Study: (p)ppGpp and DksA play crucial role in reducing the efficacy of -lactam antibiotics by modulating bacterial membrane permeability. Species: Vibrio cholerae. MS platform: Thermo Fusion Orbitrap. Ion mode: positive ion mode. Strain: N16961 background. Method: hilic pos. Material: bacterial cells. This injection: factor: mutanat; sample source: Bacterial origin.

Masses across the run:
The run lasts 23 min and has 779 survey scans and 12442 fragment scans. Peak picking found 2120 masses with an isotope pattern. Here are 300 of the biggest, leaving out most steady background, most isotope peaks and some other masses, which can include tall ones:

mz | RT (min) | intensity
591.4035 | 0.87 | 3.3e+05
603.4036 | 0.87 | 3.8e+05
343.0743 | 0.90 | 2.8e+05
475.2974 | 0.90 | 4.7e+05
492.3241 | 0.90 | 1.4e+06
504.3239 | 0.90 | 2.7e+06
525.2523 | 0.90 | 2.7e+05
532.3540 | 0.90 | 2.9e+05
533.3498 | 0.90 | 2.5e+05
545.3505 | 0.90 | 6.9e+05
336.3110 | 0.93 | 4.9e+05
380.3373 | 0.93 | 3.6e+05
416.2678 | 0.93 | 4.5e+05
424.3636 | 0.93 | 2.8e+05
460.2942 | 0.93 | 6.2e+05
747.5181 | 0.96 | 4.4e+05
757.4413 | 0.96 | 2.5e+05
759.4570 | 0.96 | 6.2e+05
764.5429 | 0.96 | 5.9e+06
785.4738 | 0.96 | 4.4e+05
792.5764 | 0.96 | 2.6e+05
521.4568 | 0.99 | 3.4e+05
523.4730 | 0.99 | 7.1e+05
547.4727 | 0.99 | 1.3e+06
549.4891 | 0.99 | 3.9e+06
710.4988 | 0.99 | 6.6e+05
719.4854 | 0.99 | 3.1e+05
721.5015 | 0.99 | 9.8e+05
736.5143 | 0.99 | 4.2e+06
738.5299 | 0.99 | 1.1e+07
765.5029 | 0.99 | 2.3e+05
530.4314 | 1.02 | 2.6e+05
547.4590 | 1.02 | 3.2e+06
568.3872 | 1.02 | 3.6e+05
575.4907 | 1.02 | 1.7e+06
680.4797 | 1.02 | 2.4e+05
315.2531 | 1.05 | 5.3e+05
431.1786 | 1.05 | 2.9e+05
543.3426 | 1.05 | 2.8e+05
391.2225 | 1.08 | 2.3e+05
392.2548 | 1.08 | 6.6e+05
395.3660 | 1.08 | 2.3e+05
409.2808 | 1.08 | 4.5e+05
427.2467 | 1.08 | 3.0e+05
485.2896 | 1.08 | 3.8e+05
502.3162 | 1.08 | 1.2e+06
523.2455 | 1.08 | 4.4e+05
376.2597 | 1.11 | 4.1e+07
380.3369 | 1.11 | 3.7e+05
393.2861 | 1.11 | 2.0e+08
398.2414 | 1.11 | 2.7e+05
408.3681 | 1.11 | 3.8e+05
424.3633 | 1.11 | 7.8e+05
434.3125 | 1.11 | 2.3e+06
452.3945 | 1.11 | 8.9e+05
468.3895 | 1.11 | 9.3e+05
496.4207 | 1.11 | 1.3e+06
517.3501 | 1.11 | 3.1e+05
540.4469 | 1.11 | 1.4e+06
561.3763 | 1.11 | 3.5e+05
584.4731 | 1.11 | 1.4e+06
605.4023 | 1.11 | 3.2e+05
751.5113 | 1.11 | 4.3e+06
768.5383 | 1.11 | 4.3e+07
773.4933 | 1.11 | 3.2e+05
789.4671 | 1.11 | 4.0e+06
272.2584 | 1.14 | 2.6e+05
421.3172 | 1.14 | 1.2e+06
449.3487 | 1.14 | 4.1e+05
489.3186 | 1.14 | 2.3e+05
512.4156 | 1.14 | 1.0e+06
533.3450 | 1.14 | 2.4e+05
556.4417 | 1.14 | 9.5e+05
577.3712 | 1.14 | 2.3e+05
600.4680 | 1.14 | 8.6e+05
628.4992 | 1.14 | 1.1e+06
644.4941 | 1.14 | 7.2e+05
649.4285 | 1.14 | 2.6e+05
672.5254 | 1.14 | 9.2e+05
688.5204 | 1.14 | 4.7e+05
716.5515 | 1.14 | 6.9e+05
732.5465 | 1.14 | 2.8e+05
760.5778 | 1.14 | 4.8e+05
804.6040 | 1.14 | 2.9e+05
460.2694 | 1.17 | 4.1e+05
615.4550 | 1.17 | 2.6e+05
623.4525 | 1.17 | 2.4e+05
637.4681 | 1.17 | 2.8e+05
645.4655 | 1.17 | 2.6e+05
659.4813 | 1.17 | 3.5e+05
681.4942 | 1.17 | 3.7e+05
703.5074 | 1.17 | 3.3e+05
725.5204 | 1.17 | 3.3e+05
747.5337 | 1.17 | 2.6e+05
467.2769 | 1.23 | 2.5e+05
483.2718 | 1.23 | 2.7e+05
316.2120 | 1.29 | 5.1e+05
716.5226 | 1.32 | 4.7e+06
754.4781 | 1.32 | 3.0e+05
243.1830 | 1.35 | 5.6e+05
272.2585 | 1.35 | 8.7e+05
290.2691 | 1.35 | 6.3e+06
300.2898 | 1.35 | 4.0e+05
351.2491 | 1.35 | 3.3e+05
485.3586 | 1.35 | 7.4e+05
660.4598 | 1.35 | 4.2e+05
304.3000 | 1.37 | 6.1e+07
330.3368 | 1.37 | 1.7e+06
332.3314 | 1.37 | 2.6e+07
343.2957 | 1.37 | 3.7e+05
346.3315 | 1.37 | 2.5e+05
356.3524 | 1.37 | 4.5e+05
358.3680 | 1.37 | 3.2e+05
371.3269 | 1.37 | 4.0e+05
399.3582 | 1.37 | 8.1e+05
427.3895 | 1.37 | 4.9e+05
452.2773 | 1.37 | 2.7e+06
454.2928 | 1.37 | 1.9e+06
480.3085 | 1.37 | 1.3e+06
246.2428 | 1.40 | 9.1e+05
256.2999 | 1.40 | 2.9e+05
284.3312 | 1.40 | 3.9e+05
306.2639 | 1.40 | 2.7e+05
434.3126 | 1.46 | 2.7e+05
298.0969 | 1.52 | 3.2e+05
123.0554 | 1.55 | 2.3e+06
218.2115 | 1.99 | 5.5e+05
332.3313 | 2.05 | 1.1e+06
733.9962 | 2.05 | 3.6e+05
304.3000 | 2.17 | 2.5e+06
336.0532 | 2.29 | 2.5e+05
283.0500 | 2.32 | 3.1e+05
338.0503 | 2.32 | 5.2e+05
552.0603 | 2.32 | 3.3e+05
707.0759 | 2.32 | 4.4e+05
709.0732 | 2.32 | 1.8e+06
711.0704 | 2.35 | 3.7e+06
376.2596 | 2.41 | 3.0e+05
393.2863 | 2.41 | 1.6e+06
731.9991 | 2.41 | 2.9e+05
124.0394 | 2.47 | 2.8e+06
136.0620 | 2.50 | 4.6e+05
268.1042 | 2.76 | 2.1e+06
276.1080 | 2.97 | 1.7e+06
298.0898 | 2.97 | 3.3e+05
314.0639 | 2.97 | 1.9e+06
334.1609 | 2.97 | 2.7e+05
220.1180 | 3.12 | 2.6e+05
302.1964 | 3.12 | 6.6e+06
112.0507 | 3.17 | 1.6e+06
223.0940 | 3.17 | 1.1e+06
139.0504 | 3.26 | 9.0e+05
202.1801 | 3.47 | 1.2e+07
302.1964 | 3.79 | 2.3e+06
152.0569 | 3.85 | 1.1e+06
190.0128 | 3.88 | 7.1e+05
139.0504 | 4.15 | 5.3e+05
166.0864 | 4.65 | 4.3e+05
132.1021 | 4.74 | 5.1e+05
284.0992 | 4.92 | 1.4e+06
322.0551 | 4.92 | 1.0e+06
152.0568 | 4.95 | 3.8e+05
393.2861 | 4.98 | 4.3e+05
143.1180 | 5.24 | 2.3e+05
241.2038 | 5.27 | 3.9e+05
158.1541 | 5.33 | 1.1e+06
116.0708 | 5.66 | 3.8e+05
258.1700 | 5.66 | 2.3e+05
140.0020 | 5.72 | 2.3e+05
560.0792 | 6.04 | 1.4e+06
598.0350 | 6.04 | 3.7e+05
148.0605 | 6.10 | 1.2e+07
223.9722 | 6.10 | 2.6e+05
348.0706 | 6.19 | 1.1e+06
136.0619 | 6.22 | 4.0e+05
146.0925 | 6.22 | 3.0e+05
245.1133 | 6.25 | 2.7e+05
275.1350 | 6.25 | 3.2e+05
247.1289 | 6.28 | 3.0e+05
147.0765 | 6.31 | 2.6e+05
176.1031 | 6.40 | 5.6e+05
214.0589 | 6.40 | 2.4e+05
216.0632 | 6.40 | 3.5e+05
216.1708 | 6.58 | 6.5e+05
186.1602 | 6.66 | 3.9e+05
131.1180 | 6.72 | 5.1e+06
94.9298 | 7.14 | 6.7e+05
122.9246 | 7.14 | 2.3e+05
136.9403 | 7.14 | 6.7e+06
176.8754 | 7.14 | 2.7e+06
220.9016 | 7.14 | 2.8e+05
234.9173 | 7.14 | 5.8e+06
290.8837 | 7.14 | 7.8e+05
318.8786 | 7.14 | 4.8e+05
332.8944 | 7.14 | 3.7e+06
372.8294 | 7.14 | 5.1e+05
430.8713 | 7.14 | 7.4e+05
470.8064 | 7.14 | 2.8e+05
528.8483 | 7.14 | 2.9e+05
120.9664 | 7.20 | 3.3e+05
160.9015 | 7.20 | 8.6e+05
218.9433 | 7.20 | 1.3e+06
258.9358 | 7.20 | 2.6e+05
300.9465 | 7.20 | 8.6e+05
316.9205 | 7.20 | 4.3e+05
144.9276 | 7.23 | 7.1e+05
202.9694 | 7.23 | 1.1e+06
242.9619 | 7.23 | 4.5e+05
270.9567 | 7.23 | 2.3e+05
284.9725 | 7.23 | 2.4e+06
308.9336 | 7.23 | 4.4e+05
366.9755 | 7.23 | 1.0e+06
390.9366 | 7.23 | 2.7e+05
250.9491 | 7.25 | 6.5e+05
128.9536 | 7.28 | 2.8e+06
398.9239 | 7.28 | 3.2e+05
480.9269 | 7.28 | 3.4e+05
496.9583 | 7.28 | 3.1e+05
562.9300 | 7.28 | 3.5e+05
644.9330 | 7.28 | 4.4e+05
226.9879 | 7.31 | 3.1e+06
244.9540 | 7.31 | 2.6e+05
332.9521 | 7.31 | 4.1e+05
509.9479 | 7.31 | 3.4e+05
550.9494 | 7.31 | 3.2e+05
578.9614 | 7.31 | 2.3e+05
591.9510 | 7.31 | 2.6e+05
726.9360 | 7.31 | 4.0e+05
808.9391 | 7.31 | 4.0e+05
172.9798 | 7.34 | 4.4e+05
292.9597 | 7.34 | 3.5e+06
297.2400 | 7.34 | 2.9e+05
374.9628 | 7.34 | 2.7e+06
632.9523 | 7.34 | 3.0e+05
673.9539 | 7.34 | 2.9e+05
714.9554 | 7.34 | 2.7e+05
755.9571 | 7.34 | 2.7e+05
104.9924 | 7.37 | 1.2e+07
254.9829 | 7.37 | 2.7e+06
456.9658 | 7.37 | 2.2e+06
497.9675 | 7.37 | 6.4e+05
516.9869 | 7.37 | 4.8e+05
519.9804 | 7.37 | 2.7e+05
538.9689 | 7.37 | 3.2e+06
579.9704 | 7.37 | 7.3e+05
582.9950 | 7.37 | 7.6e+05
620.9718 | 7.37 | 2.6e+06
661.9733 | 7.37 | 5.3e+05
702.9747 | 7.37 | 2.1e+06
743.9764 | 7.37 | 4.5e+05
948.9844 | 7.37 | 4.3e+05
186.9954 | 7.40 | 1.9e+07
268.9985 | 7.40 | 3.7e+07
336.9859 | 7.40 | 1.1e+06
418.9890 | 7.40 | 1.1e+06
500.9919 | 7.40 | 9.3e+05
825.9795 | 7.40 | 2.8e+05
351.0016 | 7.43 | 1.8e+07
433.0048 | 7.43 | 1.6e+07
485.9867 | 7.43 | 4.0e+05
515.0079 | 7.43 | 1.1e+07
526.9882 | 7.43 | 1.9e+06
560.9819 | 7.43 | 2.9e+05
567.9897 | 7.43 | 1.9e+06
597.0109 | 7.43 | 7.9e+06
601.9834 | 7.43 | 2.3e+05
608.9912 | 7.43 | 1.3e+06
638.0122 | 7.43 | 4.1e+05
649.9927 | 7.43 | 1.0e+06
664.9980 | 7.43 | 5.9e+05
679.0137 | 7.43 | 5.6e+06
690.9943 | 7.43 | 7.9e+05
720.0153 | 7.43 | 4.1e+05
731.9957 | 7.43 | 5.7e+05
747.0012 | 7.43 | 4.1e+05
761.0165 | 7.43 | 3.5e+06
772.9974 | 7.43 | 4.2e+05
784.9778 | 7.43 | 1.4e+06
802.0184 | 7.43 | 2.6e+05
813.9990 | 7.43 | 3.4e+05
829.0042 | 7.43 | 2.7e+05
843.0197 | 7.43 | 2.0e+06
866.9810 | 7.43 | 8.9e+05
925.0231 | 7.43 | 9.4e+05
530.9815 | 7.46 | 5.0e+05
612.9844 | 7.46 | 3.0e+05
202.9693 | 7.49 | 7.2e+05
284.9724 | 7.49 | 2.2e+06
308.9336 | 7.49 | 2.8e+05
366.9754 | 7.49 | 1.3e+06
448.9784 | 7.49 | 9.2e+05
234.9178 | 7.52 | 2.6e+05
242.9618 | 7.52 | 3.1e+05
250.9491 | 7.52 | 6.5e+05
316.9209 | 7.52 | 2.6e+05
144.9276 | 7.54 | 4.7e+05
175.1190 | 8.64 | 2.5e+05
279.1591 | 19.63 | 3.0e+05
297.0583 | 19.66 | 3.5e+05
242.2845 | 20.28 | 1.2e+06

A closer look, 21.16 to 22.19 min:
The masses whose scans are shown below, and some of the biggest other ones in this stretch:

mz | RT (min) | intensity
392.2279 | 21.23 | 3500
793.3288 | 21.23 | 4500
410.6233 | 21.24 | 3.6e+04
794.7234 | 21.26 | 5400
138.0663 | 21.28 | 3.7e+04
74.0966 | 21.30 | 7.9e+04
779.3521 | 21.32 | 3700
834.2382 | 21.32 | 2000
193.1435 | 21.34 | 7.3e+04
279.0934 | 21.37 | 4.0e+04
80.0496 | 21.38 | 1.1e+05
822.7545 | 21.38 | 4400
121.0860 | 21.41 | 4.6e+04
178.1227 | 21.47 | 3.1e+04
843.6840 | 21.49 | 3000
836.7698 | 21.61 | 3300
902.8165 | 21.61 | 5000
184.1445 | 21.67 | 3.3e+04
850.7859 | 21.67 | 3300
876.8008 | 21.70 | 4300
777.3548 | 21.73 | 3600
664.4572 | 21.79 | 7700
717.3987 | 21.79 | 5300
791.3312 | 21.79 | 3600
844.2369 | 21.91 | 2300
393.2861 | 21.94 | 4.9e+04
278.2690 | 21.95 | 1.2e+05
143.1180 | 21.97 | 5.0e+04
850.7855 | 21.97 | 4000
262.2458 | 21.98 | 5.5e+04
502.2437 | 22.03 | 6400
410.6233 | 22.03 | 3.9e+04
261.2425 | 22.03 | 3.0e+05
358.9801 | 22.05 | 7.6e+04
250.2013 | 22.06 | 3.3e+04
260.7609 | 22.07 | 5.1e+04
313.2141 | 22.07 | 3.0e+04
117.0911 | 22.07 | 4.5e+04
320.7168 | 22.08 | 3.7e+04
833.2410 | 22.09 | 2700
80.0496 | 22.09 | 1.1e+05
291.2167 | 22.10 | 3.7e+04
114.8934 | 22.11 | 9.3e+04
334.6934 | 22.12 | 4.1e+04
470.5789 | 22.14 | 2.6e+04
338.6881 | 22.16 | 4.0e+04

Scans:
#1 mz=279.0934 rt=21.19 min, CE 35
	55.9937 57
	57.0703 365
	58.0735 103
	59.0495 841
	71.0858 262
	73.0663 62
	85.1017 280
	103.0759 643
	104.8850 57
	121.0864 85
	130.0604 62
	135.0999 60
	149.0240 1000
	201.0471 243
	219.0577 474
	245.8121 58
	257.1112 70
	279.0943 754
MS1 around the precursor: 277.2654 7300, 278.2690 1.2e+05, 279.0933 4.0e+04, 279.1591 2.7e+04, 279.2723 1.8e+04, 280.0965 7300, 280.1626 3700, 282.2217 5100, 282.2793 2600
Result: Tentative composition C18H16OP+. The spectrum may be mixed.

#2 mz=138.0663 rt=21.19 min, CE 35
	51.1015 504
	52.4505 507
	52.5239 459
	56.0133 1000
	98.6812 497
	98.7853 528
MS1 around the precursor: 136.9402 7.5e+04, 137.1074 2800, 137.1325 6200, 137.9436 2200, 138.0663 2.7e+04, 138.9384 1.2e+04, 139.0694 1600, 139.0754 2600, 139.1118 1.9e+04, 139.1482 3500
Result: The ion is C6H8N3O+. This scan alone may not settle the call. Some main peaks are unassigned, so the spectrum may be mixed.

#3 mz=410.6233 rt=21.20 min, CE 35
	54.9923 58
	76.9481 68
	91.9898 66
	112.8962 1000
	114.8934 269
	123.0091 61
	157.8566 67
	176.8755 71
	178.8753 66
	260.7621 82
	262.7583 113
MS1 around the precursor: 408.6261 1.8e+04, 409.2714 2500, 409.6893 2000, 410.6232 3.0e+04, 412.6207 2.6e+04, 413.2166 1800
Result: Reads as inorganic or metal-containing ion. This scan alone may not settle the call. (p = 0.78)

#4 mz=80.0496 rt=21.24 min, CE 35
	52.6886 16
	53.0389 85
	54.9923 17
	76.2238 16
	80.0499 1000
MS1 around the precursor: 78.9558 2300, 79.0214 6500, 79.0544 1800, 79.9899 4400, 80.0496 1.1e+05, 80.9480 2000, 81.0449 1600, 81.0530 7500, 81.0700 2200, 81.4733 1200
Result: The ion is C5H6N+. This scan alone may not settle the call. (p = 0.97).
Assigned peaks: 53.0389 C4H5+ (HCN lost) | 80.0499 precursor

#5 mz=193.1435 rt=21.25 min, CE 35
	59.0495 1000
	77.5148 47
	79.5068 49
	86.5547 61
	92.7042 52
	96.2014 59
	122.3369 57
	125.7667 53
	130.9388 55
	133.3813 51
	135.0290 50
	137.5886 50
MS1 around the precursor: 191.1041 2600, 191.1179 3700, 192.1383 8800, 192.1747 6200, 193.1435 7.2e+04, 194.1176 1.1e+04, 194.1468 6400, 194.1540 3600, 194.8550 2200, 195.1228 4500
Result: The ion is C9H21O4+. (p = 0.96).
Assigned peaks: 59.0495 C3H7O+ (C6H14O3 lost)

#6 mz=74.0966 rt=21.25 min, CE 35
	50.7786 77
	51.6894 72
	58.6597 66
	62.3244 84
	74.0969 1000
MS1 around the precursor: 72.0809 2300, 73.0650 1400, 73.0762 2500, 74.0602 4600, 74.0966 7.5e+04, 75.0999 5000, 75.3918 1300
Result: Tentative composition C4H12N+. This scan alone may not settle the call.

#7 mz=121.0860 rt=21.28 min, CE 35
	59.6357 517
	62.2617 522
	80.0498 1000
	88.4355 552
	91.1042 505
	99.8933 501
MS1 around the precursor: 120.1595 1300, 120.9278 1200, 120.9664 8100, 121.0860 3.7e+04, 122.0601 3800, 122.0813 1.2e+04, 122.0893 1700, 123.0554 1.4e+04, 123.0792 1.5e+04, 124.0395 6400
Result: Likely formula C5H12O3 ([M+H]+, ion C5H13O3+). Some main peaks are unassigned, so the spectrum may be mixed.

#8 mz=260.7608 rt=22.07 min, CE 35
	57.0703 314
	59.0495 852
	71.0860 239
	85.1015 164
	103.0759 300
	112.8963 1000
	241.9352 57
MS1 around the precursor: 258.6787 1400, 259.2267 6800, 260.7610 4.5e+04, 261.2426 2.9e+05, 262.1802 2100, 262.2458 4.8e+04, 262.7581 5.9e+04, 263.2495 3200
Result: No annotation. The spectrum may be mixed.

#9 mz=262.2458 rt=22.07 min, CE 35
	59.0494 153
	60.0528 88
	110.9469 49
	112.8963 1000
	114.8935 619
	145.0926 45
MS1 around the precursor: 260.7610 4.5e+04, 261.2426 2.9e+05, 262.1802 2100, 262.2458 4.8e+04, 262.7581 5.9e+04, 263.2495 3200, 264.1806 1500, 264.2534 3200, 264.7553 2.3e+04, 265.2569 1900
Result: The ion is C15H33O3+. What was isolated is the M+1 isotope of that ion. The spectrum may be mixed.

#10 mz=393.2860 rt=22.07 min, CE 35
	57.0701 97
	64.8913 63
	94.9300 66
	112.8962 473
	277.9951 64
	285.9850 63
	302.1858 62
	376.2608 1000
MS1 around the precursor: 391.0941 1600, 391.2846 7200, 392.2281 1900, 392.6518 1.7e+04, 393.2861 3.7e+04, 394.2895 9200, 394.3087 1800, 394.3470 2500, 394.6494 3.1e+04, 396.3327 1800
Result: Losses from the precursor: NH3 to 376.2608.

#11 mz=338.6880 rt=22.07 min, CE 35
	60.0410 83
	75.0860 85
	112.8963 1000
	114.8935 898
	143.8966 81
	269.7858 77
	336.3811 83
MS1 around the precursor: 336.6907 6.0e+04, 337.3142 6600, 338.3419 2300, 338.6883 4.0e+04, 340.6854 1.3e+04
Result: Reads as inorganic or metal-containing ion. (p = 0.65)

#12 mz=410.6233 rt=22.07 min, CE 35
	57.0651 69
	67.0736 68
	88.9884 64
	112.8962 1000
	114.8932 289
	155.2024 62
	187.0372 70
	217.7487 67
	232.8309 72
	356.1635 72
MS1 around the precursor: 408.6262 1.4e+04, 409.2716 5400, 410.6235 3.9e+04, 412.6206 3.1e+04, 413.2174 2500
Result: Reads as inorganic or metal-containing ion. (p = 0.65)

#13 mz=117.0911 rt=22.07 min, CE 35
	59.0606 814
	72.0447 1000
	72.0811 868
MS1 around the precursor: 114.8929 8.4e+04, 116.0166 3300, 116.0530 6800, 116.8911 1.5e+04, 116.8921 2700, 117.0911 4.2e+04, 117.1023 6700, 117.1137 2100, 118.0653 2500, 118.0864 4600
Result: Tentative composition C6H13O2+. May be an in-source fragment. Some main peaks are unassigned, so the spectrum may be mixed.

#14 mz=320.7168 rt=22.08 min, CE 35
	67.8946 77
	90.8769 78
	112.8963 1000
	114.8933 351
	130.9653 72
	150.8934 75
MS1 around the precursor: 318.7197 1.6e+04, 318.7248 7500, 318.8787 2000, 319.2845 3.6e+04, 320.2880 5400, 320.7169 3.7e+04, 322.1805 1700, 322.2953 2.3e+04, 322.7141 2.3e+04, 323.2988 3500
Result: Reads as inorganic or metal-containing ion. (p = 0.65)

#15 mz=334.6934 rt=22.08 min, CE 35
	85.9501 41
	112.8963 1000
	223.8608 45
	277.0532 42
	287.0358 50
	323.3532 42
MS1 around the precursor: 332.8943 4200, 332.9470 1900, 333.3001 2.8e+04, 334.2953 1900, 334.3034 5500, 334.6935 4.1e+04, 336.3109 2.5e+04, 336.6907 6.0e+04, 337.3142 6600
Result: Reads as inorganic or metal-containing ion. (p = 0.65)

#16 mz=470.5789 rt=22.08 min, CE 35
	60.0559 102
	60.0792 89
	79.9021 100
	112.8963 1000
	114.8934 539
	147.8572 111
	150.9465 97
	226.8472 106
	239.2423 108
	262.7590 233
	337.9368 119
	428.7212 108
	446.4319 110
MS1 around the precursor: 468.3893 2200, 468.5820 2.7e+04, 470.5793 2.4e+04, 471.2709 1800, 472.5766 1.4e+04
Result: Reads as inorganic or metal-containing ion. (p = 0.80)

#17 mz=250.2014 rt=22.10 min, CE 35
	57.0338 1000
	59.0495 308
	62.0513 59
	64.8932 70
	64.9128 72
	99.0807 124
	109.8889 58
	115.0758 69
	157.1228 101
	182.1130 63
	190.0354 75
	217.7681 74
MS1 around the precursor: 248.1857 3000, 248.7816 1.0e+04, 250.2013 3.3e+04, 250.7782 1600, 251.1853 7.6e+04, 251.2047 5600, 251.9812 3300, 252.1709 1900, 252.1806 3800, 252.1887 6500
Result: Tentative composition C12H28NO4+. (p = 0.67).
Ranked candidates for C12H24O4 [M+NH4]+: C=CCOCC(C)OCC(C)OCC(C)O, p=0.31 | 2-[2-(2-prop-2-enoxypropoxy)propoxy]propan-1-ol, C=CCOC(C)COC(C)COC(C)CO, p=0.05 | other, p=0.64
Assigned peaks: 57.0338 C3H5O+ | 59.0495 C3H7O+ (C9H21NO3 lost) | 99.0807 C6H11O+ | 115.0758 C6H11O2+ | 157.1228 C9H17O2+

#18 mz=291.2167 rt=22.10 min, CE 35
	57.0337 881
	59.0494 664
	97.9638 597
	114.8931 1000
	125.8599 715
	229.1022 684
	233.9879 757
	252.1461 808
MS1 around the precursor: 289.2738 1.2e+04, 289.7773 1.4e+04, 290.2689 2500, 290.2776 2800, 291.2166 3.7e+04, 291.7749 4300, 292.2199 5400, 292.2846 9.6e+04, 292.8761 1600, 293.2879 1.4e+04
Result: Tentative composition C15H31O5+. This scan alone may not settle the call. Some main peaks are unassigned, so the spectrum may be mixed.

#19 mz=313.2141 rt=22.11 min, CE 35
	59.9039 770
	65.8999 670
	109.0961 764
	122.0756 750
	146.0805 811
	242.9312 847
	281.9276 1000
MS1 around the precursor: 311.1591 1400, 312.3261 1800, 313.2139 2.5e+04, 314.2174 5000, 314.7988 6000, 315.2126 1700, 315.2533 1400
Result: The ion is C16H34KO3+. Another ion of the same compound would help confirm this. Some main peaks are unassigned, so the spectrum may be mixed.

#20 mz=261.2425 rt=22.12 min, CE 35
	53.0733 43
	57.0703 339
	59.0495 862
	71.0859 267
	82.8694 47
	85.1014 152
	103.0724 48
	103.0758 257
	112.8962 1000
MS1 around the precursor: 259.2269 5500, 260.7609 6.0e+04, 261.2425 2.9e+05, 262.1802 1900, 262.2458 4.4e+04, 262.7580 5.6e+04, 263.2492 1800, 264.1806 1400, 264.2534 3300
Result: Likely formula C15H32O3 ([M+H]+, ion C15H33O3+). (p = 0.94). Class: Organooxygen compounds.
Ranked candidates for C15H32O3 [M+H]+: 1-[2-(2-methoxyethoxy)ethoxy]decane, CCCCCCCCCCOCCOCCOC, p=0.45 | other, p=0.55
Assigned peaks: 57.0703 C4H9+ | 59.0495 C3H7O+ | 71.0859 C5H11+ (C10H22O3 lost) | 85.1014 C6H13+ (C9H20O3 lost) | 103.0758 C5H11O2+ (C10H22O lost)

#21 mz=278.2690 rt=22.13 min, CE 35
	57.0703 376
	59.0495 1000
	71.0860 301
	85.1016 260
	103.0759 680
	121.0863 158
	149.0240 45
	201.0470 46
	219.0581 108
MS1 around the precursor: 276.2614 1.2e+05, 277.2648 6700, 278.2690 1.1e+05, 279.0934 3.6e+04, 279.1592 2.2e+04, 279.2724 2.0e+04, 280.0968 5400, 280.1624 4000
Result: Tentatively 1-[2-(2-methoxyethoxy)ethoxy]decane, CCCCCCCCCCOCCOCCOC or a related isomer (C15H32O3, [M+NH4]+). (p = 0.52). Class: Organooxygen compounds.
Assigned peaks: 57.0703 C4H9+ | 59.0495 C3H7O+ | 71.0860 C5H11+ | 85.1016 C6H13+ | 103.0759 C5H11O2+ | 121.0863 C5H13O3+ (C10H23N lost)

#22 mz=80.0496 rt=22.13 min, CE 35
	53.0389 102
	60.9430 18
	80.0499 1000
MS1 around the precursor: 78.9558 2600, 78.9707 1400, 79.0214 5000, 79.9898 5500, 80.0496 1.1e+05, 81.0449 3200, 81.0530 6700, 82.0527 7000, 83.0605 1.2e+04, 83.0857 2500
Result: The ion is C5H6N+. This scan alone may not settle the call. (p = 0.98).
Assigned peaks: 53.0389 C4H5+ (HCN lost) | 80.0499 precursor

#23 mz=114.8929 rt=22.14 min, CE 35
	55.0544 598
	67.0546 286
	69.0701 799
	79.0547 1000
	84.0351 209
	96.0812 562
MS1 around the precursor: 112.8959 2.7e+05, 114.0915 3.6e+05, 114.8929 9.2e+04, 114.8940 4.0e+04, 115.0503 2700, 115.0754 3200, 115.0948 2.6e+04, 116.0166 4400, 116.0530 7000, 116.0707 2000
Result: No annotation.

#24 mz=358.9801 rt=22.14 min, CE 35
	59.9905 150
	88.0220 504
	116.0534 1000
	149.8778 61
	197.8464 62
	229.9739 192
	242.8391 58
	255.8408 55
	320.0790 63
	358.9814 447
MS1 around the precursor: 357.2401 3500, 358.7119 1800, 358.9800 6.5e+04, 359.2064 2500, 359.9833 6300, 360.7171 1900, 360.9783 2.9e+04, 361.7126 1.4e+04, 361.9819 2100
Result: Likely aluminium adduct ion: AlC15H8O7S+. (p = 0.62)

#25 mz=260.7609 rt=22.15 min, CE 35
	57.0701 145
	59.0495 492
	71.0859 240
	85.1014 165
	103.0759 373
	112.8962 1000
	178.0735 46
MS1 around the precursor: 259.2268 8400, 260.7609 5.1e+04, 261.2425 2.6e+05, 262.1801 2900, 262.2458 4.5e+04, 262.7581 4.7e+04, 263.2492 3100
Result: Unassigned. The spectrum may be mixed.

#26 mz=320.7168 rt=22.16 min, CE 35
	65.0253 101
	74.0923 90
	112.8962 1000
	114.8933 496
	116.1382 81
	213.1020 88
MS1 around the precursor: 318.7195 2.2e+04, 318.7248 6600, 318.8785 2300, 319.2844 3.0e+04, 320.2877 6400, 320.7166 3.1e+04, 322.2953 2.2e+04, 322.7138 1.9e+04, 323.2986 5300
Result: Reads as inorganic or metal-containing ion. This scan alone may not settle the call. (p = 0.78)

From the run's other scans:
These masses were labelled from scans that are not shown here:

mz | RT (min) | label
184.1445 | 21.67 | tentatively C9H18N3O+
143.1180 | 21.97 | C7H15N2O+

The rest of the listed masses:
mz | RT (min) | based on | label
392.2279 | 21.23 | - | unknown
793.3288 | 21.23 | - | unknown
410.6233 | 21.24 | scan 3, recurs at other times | probably an inorganic or metal-containing ion (perhaps background, or a peak's tail)
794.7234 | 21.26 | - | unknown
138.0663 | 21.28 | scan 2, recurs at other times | probably C6H8N3O+ (the spectrum may be mixed) (perhaps background, or a peak's tail)
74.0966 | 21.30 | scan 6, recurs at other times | tentatively C4H12N+ (perhaps background, or a peak's tail)
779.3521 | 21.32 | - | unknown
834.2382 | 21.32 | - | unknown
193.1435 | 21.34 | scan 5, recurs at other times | C9H21O4+ (perhaps background, or a peak's tail)
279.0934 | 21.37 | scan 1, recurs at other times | tentatively C18H16OP+ (the spectrum may be mixed) (perhaps background, or a peak's tail)
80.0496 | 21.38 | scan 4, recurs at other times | probably C5H6N+ (perhaps background, or a peak's tail)
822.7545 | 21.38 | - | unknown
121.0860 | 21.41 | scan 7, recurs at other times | probably C5H12O3 [M+H]+ (the spectrum may be mixed) (perhaps background, or a peak's tail)
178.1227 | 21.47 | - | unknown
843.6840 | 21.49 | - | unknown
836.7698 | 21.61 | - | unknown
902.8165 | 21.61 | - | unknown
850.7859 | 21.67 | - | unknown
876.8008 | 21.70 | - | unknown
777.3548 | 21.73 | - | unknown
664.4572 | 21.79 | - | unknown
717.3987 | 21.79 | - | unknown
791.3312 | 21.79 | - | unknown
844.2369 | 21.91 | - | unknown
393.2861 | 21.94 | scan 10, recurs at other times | unknown (perhaps background, or a peak's tail)
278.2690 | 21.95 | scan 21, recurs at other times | tentatively 1-[2-(2-methoxyethoxy)ethoxy]decane or an isomer, C15H32O3 [M+NH4]+, usually a lab contaminant (perhaps background, or a peak's tail)
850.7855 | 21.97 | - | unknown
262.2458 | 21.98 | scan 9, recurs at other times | perhaps an isotope peak of C15H33O3+ (perhaps background, or a peak's tail)
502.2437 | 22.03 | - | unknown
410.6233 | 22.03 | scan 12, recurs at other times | probably an inorganic or metal-containing ion (perhaps background, or a peak's tail)
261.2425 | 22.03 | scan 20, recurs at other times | probably C15H32O3 [M+H]+ (perhaps background, or a peak's tail)
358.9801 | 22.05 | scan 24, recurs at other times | probably an aluminium adduct ion (perhaps background, or a peak's tail)
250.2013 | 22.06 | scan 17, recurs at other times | tentatively C12H28NO4+ (perhaps background, or a peak's tail)
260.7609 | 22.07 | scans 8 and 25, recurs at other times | unknown (perhaps background, or a peak's tail)
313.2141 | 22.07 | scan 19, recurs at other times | probably C16H34KO3+ (the spectrum may be mixed) (perhaps background, or a peak's tail)
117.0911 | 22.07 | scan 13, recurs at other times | tentatively C6H13O2+ (the spectrum may be mixed) (perhaps background, or a peak's tail)
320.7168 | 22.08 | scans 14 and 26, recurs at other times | probably an inorganic or metal-containing ion (perhaps background, or a peak's tail)
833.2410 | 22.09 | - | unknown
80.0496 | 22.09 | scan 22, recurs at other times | probably C5H6N+ (perhaps background, or a peak's tail)
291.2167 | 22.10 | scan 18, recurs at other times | tentatively C15H31O5+ (the spectrum may be mixed) (perhaps background, or a peak's tail)
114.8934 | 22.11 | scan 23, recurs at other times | unknown (perhaps background, or a peak's tail)
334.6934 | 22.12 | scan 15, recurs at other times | probably an inorganic or metal-containing ion (perhaps background, or a peak's tail)
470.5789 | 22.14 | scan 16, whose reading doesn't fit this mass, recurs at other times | unknown (perhaps background, or a peak's tail)
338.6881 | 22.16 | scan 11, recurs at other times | probably an inorganic or metal-containing ion (perhaps background, or a peak's tail)